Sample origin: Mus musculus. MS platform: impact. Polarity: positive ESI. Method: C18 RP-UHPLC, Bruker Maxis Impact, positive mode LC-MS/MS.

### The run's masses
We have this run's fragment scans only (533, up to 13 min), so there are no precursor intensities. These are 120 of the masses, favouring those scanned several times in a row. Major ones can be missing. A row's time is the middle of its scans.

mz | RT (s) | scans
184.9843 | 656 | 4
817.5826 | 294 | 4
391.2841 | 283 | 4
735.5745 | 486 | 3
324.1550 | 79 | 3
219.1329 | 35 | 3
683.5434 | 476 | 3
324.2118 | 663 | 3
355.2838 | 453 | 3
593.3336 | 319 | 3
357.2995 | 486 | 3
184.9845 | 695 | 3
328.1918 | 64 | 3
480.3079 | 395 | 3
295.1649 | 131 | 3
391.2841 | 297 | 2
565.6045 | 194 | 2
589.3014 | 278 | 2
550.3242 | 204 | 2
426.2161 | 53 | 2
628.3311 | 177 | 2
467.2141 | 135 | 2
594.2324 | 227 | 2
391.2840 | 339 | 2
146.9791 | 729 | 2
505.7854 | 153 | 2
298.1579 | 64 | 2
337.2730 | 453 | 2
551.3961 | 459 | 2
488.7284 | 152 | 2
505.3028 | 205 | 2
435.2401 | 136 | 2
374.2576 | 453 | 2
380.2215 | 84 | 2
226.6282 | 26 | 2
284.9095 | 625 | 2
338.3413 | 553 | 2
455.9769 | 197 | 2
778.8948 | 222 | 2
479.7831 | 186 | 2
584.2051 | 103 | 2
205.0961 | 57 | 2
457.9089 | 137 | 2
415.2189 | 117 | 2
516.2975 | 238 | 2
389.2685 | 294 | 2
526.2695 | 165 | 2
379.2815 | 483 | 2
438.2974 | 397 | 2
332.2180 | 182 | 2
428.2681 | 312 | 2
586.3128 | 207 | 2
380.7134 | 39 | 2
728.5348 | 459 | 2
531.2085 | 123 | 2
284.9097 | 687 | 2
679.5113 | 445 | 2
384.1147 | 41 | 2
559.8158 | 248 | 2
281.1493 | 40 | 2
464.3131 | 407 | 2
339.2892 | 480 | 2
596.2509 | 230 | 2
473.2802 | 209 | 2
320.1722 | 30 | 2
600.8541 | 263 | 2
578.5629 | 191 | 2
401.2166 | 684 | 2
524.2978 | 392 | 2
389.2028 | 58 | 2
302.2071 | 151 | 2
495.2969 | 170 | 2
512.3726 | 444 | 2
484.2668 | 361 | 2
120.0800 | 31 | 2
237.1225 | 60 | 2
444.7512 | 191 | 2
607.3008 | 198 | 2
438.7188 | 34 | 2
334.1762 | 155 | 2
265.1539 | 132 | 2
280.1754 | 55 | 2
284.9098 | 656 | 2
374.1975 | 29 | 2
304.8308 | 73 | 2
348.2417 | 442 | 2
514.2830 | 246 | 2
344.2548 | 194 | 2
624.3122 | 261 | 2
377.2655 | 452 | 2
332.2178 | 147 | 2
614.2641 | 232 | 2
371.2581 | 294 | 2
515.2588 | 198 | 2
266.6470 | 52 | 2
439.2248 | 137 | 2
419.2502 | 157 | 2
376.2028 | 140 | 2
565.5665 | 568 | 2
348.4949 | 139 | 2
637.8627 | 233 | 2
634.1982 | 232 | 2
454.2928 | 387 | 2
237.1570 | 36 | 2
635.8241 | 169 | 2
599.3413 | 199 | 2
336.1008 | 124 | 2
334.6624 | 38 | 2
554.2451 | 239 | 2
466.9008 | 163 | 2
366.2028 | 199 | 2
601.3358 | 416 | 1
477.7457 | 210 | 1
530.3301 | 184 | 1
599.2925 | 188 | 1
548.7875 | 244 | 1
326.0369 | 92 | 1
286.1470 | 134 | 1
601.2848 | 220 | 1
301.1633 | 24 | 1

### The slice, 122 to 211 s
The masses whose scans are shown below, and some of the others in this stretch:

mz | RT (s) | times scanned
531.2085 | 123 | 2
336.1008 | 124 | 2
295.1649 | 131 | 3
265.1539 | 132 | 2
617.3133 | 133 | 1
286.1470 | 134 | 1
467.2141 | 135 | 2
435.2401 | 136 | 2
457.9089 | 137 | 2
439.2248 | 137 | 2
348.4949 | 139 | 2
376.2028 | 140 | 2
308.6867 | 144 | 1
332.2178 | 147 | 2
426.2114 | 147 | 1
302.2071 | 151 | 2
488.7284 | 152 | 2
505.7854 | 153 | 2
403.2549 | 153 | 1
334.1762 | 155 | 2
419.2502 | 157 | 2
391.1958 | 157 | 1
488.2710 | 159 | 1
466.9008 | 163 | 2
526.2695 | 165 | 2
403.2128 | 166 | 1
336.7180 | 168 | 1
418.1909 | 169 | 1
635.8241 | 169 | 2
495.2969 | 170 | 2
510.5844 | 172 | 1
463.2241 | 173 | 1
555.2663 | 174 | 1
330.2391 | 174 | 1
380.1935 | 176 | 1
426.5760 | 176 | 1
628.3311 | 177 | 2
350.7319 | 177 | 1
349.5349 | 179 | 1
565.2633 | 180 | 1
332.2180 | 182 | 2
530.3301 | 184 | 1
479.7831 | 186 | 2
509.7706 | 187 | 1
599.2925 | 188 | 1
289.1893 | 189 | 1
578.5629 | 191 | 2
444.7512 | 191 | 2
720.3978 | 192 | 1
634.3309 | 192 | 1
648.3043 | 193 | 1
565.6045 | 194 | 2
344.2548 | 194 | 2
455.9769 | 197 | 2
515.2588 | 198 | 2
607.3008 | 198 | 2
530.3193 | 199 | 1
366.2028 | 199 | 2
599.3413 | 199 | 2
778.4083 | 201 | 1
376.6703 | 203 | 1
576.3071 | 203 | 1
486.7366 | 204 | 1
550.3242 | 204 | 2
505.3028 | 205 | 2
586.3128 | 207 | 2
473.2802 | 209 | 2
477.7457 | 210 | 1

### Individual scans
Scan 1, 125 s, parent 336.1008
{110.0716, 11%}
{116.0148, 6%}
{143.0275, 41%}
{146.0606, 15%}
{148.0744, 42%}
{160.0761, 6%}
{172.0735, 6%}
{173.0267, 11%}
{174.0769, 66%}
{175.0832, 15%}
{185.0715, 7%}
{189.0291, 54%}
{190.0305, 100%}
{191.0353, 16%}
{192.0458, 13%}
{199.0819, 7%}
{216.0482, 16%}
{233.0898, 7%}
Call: Ion C15H18N3O4S+, likely [M+H]+ of C15H17N3O4S; structure open. (p = 0.91).
Ranked candidates for C15H17N3O4S [M+H]+: O=C(O)CNC(=O)C1CSC(Cc2c[nH]c3ccc(O)cc23)N1 (in silico) (23%) | not listed (77%)
Peaks: m/z 233.0898 C12H13N2O3+ | m/z 192.0458 C10H10NOS+ | m/z 190.0305 C10H8NOS+ | m/z 189.0291 C9H5N2O3+ | m/z 174.0769 C10H10N2O+• | m/z 173.0267 C7H9O3S+ | m/z 148.0744 C9H10NO+ | m/z 143.0275 C5H7N2OS+ | m/z 110.0716 C5H8N3+

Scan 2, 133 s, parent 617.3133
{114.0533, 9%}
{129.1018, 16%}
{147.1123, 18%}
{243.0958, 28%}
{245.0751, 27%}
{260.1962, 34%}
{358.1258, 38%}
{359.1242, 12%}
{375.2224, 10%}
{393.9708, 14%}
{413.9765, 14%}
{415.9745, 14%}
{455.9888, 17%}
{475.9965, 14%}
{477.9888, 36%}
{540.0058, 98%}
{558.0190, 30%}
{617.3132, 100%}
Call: Low-mass fragments fit 147.1123 C6H15N2O2+, 129.1018 C6H13N2O+.

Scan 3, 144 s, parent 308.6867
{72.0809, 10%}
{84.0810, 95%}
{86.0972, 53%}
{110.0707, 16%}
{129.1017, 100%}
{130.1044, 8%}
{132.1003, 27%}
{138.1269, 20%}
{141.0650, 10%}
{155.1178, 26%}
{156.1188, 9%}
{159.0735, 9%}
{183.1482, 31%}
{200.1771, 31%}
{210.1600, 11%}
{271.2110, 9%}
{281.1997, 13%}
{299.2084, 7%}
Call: Low-mass fragments fit 84.0810 C5H10N+, 72.0809 C4H10N+.

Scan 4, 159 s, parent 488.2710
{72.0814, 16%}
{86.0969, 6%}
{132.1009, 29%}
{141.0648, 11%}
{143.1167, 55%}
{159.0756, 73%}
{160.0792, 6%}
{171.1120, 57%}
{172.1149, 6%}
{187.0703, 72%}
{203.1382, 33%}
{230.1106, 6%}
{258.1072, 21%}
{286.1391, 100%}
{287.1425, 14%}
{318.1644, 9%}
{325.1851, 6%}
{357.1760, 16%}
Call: Ion C21H38N5O8+, likely [M+H]+ of C21H37N5O8; structure open. (p = 0.93). Likely class: Carboxylic acids and derivatives.
Ranked candidates for C21H37N5O8 [M+H]+: CC(C)CC(NC(=O)C(C)NC(=O)C(CC(=O)O)NC(=O)C(C)NC(=O)C(N)C(C)C)C(=O)O (in silico) (10%) | not listed (90%)
Peaks: m/z 357.1760 C15H25N4O6+ | m/z 318.1644 C13H24N3O6+ | m/z 286.1391 C12H20N3O5+ | m/z 258.1072 C10H16N3O5+ | m/z 203.1382 C9H19N2O3+ | m/z 187.0703 C7H11N2O4+ | m/z 171.1120 C8H15N2O2+ | m/z 159.0756 C6H11N2O3+ | m/z 143.1167 C7H15N2O+ | m/z 141.0648 C6H9N2O2+ | m/z 132.1009 C6H14NO2+ | m/z 86.0969 C5H12N+ | m/z 72.0814 C4H10N+

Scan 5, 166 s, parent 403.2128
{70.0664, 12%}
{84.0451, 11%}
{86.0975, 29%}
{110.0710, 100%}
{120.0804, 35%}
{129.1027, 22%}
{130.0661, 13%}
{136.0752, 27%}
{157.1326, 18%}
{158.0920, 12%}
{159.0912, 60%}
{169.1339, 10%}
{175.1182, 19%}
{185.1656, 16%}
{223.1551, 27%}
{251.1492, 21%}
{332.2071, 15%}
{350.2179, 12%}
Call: Low-mass fragments fit 159.0912 C10H11N2+, 136.0752 C8H10NO+. Ranked ion formulas (unconfirmed): C24H27N4O2+, score 0.10.

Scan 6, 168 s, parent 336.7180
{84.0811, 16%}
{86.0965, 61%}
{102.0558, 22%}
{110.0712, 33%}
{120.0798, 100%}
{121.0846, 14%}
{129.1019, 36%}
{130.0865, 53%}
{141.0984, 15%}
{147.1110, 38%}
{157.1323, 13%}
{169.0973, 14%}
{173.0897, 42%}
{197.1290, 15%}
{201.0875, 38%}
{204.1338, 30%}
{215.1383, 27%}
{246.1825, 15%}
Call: Low-mass fragments fit 129.1019 C6H13N2O+, 86.0965 C5H12N+, 84.0811 C5H10N+.

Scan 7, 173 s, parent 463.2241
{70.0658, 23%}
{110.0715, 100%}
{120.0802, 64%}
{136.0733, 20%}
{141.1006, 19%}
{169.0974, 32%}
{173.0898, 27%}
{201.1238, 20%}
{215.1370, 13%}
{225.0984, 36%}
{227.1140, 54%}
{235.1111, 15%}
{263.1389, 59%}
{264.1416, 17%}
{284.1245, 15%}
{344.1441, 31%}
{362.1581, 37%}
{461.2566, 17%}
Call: No confident match or formula.

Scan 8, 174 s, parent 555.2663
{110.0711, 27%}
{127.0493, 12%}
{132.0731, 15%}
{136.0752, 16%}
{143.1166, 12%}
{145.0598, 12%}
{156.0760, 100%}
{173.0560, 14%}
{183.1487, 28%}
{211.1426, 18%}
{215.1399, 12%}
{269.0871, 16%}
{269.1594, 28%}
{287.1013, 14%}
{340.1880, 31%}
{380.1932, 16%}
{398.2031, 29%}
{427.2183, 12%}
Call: Low-mass fragments fit 145.0598 C5H9N2O3+, 136.0752 C8H10NO+, 127.0493 C5H7N2O2+.

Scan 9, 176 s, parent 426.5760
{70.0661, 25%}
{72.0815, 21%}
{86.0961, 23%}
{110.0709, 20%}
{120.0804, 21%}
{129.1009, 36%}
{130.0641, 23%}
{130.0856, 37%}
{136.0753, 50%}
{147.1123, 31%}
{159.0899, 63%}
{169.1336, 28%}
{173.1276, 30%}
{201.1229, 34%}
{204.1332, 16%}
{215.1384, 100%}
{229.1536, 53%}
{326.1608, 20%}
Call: Low-mass fragments fit 173.1276 C8H17N2O2+, 147.1123 C6H15N2O2+, 136.0753 C8H10NO+, 130.0856 C6H12NO2+, 130.0641 C9H8N+, 86.0961 C5H12N+.

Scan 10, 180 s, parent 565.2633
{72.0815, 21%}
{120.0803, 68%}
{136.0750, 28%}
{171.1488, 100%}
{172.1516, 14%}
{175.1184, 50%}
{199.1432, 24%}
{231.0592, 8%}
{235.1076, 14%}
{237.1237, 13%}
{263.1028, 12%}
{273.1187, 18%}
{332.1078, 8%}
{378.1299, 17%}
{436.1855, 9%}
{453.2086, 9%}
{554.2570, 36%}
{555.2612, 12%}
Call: Low-mass fragments fit 171.1488 C9H19N2O+, 136.0750 C8H10NO+.

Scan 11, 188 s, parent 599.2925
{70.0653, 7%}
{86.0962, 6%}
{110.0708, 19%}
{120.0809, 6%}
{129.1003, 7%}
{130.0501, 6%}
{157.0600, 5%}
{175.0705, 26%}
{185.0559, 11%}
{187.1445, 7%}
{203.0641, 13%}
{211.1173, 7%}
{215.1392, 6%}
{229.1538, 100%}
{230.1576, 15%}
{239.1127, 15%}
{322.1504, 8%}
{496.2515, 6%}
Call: Low-mass fragments fit 157.0600 C6H9N2O3+, 86.0962 C5H12N+, 70.0653 C4H8N+.

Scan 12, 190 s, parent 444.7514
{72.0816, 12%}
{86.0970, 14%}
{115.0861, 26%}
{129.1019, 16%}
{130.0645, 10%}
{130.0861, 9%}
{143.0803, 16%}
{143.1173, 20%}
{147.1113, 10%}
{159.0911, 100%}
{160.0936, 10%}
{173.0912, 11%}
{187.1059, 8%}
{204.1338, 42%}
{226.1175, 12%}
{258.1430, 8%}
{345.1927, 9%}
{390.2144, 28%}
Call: Low-mass fragments fit 173.0912 C7H13N2O3+, 159.0911 C10H11N2+, 147.1113 C6H15N2O2+, 143.1173 C7H15N2O+, 143.0803 C6H11N2O2+, 130.0861 C6H12NO2+, 130.0645 C9H8N+, 129.1019 C6H13N2O+, 115.0861 C5H11N2O+.

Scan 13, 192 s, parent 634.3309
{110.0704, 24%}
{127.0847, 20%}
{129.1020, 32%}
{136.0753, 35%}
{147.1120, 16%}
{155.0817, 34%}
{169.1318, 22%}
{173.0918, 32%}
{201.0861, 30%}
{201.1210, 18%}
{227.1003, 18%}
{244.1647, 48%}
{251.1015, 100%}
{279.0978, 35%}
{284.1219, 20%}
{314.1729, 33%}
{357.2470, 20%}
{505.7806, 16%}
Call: Low-mass fragments fit 147.1120 C6H15N2O2+, 136.0753 C8H10NO+, 129.1020 C6H13N2O+, 110.0704 C5H8N3+.

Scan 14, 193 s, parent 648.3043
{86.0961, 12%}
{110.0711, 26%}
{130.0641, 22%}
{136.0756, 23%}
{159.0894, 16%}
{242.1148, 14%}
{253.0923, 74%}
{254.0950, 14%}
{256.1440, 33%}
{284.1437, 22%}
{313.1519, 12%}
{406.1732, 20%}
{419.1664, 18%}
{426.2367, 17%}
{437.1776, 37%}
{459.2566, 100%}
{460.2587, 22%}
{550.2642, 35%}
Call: Low-mass fragments fit 136.0756 C8H10NO+, 130.0641 C9H8N+, 86.0961 C5H12N+.

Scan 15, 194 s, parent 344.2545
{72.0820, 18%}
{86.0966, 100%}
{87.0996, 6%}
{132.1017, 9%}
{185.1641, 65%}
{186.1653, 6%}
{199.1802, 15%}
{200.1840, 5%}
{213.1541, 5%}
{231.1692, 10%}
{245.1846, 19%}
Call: [M+H]+ of C17H33N3O4; a weak lead is Val-Leu-Ile, CCC(C)C(NC(=O)C(CC(C)C)NC(=O)C(N)C(C)C)C(=O)O or something close to it. (p = 0.51).
Peaks: m/z 245.1846 C12H25N2O3+ loss of C5H9NO | m/z 231.1692 C11H23N2O3+ | m/z 199.1802 C11H23N2O+ | m/z 185.1641 C10H21N2O+ | m/z 132.1017 C6H14NO2+ | m/z 86.0966 C5H12N+

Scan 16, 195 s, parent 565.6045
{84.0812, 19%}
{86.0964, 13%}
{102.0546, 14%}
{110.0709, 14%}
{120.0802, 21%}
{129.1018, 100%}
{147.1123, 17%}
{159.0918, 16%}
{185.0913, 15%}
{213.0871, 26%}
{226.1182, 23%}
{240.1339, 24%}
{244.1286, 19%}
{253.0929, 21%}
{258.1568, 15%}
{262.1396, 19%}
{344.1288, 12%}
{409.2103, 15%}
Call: Low-mass fragments fit 147.1123 C6H15N2O2+, 129.1018 C6H13N2O+, 102.0546 C4H8NO2+, 86.0964 C5H12N+.

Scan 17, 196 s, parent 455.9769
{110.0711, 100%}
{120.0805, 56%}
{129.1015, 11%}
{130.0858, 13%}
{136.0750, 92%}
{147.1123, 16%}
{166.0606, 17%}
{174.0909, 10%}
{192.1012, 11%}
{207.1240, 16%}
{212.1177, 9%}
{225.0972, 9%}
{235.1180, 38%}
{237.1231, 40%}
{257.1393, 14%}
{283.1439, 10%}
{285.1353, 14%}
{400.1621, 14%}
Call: Low-mass fragments fit 147.1123 C6H15N2O2+, 136.0750 C8H10NO+, 130.0858 C6H12NO2+, 129.1015 C6H13N2O+.

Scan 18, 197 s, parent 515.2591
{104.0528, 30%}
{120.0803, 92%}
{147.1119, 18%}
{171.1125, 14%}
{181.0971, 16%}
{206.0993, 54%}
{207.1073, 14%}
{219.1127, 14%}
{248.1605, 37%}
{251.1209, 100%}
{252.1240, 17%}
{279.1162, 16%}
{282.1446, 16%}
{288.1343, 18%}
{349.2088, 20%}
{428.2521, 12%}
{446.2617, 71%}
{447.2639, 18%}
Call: Low-mass fragments fit 147.1119 C6H15N2O2+.

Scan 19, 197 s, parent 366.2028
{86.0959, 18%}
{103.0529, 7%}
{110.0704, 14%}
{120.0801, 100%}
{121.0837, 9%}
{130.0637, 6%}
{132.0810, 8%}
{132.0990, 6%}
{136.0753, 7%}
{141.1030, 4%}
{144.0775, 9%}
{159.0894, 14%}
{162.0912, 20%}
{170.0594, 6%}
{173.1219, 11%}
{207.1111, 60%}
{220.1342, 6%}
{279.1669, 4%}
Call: Ion C18H28N3O5+, likely [M+H]+ of C18H27N3O5; structure open. (p = 0.97).
Ranked candidates for C18H27N3O5 [M+H]+: Ser-Phe-Leu, CC(C)CC(NC(=O)C(Cc1ccccc1)NC(=O)C(N)CO)C(=O)O (23%) | Ser-Phe-Ile, CCC(C)C(NC(=O)C(Cc1ccccc1)NC(=O)C(N)CO)C(=O)O (15%) | not listed (62%)
Peaks: m/z 207.1111 C11H15N2O2+ | m/z 170.0594 C11H8NO+ | m/z 162.0912 C10H12NO+ | m/z 136.0753 C8H10NO+ | m/z 132.0810 C9H10N+ | m/z 130.0637 C9H8N+ | m/z 110.0704 C5H8N3+ | m/z 103.0529 C8H7+ | m/z 86.0959 C5H12N+

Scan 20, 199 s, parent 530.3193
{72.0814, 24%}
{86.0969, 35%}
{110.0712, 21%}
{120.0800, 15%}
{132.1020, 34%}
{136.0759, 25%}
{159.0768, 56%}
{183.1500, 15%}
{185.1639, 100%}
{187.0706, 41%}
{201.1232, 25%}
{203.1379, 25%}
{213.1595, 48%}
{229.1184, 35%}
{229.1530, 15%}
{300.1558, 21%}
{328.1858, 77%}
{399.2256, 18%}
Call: Ion C24H44N5O8+, likely [M+H]+ of C24H43N5O8; structure open. (p = 0.98).
Peaks: m/z 399.2256 C23H31N2O4+ | m/z 328.1858 C15H26N3O5+ | m/z 300.1558 C15H24O6+• | m/z 229.1530 C11H21N2O3+ | m/z 213.1595 C11H21N2O2+ | m/z 203.1379 C9H19N2O3+ | m/z 201.1232 C9H17N2O3+ | m/z 187.0706 C7H11N2O4+ | m/z 185.1639 C10H21N2O+ | m/z 136.0759 C8H10NO+ | m/z 132.1020 C6H14NO2+ | m/z 110.0712 C5H8N3+ | m/z 86.0969 C5H12N+

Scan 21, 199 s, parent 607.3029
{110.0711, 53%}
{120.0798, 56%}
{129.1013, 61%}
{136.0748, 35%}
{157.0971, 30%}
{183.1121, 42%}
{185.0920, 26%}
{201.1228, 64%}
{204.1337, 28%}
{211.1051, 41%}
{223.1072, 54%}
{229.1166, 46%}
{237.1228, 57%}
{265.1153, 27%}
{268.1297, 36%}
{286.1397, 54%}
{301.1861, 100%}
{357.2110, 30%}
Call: Unknown.

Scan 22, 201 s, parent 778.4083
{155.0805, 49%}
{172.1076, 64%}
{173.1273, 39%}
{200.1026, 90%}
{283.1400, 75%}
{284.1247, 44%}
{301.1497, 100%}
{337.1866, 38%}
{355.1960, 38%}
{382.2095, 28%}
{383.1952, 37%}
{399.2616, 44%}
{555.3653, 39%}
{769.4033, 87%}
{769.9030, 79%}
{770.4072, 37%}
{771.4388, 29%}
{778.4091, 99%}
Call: Unknown.

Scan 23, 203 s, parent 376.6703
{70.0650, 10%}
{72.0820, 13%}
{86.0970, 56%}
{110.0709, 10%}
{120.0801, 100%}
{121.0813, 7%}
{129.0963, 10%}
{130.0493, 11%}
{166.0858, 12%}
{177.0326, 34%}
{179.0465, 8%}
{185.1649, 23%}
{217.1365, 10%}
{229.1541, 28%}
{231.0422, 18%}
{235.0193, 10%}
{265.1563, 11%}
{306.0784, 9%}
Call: Low-mass fragments fit 130.0493 C5H8NO3+, 70.0650 C4H8N+.

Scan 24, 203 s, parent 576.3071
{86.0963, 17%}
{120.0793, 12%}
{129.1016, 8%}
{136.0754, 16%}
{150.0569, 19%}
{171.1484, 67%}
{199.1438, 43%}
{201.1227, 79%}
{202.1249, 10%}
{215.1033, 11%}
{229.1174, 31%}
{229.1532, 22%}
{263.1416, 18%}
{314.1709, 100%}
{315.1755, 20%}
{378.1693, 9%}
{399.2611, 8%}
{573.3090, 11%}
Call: Ion C25H46N5O8S+, likely [M+H]+ of C25H45N5O8S; structure open. (p = 0.97).
Ranked candidates for C25H45N5O8S [M+H]+: CSCCC(NC(=O)C(CC(C)C)NC(=O)C(CC(=O)O)NC(=O)C(NC(=O)C(N)C(C)C)C(C)C)C(=O)O (in silico) (9%) | CCC(C)C(NC(=O)C(CC(=O)O)NC(=O)C(NC(=O)C(N)C(C)C)C(C)C)C(=O)NC(CCSC)C(=O)O (in silico) (5%) | not listed (86%)
Peaks: m/z 229.1532 C11H21N2O3+ | m/z 229.1174 C10H17N2O4+ | m/z 215.1033 C12H13N3O+• | m/z 201.1227 C9H17N2O3+ | m/z 199.1438 C10H19N2O2+ | m/z 171.1484 C9H19N2O+ | m/z 150.0569 C5H12NO2S+ | m/z 136.0754 C8H10NO+ | m/z 129.1016 C6H13N2O+ | m/z 86.0963 C5H12N+

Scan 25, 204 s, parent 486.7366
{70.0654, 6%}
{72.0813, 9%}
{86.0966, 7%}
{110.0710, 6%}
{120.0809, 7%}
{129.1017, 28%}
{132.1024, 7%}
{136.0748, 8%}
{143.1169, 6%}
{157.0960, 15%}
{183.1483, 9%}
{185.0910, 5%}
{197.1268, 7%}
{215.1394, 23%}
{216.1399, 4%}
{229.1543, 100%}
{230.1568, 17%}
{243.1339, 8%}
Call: Low-mass fragments fit 129.1017 C6H13N2O+, 86.0966 C5H12N+, 70.0654 C4H8N+.

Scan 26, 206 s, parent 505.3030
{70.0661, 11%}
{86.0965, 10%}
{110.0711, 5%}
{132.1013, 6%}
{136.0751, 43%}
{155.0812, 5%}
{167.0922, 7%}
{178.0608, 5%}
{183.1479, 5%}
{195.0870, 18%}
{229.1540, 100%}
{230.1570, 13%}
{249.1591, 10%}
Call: [M+H]+ of C26H40N4O6; a weak lead is CCC(C)C(NC(=O)C1CCCN1C(=O)C(NC(=O)C(N)Cc1ccc(O)cc1)C(C)CC)C(=O)O or something close to it. (p = 0.52).
Peaks: m/z 249.1591 C14H21N2O2+ | m/z 229.1540 C11H21N2O3+ | m/z 195.0870 C8H11N4O2+ | m/z 183.1479 C10H19N2O+ | m/z 178.0608 C8H8N3O2+ | m/z 167.0922 C7H11N4O+ | m/z 155.0812 C7H11N2O2+ | m/z 136.0751 C8H10NO+ | m/z 132.1013 C6H14NO2+ | m/z 110.0711 C5H8N3+ | m/z 86.0965 C5H12N+

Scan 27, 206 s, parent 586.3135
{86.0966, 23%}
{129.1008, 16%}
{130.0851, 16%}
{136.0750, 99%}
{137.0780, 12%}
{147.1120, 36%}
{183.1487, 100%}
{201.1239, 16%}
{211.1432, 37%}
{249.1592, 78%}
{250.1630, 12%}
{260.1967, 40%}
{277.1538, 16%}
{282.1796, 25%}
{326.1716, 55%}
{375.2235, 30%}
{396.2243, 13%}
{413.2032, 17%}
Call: Low-mass fragments fit 147.1120 C6H15N2O2+, 136.0750 C8H10NO+, 86.0966 C5H12N+.

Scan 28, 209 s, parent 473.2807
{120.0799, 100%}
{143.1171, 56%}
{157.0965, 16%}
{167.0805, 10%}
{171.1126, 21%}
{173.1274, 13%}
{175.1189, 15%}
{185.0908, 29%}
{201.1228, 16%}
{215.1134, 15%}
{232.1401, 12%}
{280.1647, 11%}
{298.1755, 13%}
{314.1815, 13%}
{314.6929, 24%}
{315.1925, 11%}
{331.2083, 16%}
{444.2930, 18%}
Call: Ion C22H41N4O5S+, likely [M+H]+ of C22H40N4O5S; structure open. A better scan would help confirm this. (p = 0.72).
Peaks: m/z 315.1925 C20H27O3+ | m/z 314.1815 C15H26N2O5+• | m/z 298.1755 C14H24N3O4+ | m/z 280.1647 C14H22N3O3+ | m/z 215.1134 C8H15N4O3+ | m/z 201.1228 C9H17N2O3+ | m/z 185.0908 C8H13N2O3+ | m/z 175.1189 C6H15N4O2+ | m/z 173.1274 C8H17N2O2+ | m/z 171.1126 C8H15N2O2+ | m/z 167.0805 C8H11N2O2+ | m/z 157.0965 C7H13N2O2+ | m/z 143.1171 C7H15N2O+

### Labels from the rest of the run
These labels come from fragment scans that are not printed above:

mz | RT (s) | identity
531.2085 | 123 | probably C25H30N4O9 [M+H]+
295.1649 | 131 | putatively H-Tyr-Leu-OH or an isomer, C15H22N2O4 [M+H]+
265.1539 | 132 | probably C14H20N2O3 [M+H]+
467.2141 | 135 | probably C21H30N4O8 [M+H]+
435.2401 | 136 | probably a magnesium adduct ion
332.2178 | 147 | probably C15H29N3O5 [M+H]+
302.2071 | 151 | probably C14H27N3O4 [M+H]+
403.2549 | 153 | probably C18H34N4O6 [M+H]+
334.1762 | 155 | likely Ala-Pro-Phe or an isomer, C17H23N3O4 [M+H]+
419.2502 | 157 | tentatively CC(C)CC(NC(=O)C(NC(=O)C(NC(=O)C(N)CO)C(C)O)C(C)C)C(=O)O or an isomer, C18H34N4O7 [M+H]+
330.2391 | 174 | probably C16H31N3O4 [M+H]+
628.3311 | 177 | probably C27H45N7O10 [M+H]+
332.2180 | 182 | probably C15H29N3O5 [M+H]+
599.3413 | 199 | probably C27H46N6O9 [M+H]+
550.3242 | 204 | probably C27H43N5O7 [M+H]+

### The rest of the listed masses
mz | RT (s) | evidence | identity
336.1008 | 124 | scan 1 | probably C15H17N3O4S [M+H]+
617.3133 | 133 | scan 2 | unlabelled
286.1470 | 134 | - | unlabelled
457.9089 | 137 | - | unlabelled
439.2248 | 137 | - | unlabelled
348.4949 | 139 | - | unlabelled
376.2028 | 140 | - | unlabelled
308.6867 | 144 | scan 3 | unlabelled
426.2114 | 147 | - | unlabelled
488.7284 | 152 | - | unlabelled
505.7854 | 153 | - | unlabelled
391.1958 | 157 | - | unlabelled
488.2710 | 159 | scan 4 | probably C21H37N5O8 [M+H]+
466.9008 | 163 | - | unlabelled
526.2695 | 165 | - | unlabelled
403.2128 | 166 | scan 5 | unlabelled
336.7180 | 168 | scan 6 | unlabelled
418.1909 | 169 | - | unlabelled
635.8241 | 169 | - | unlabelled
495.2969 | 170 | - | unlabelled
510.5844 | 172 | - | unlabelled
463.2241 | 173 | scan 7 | unlabelled
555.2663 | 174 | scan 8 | unlabelled
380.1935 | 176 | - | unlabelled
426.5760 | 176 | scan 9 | unlabelled
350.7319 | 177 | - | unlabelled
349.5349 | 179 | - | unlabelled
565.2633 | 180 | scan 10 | unlabelled
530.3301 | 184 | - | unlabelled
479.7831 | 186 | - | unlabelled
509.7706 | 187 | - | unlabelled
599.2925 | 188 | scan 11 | unlabelled
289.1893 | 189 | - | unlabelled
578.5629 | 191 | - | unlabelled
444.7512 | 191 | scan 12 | unlabelled
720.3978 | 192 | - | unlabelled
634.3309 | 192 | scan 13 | unlabelled
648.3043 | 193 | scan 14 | unlabelled
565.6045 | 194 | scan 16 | unlabelled
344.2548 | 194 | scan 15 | tentatively Val-Leu-Ile or an isomer, C17H33N3O4 [M+H]+
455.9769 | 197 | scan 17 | unlabelled
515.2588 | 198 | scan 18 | unlabelled
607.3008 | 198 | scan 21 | unlabelled
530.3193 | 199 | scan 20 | probably C24H43N5O8 [M+H]+
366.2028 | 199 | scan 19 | probably C18H27N3O5 [M+H]+
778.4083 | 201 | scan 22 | unlabelled
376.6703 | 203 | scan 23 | unlabelled
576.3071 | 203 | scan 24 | probably C25H45N5O8S [M+H]+
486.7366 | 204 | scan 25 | unlabelled
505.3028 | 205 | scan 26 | tentatively CCC(C)C(NC(=O)C1CCCN1C(=O)C(NC(=O)C(N)Cc1ccc(O)cc1)C(C)CC)C(=O)O or an isomer, C26H40N4O6 [M+H]+
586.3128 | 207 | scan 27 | unlabelled
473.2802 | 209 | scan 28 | probably C22H40N4O5S [M+H]+
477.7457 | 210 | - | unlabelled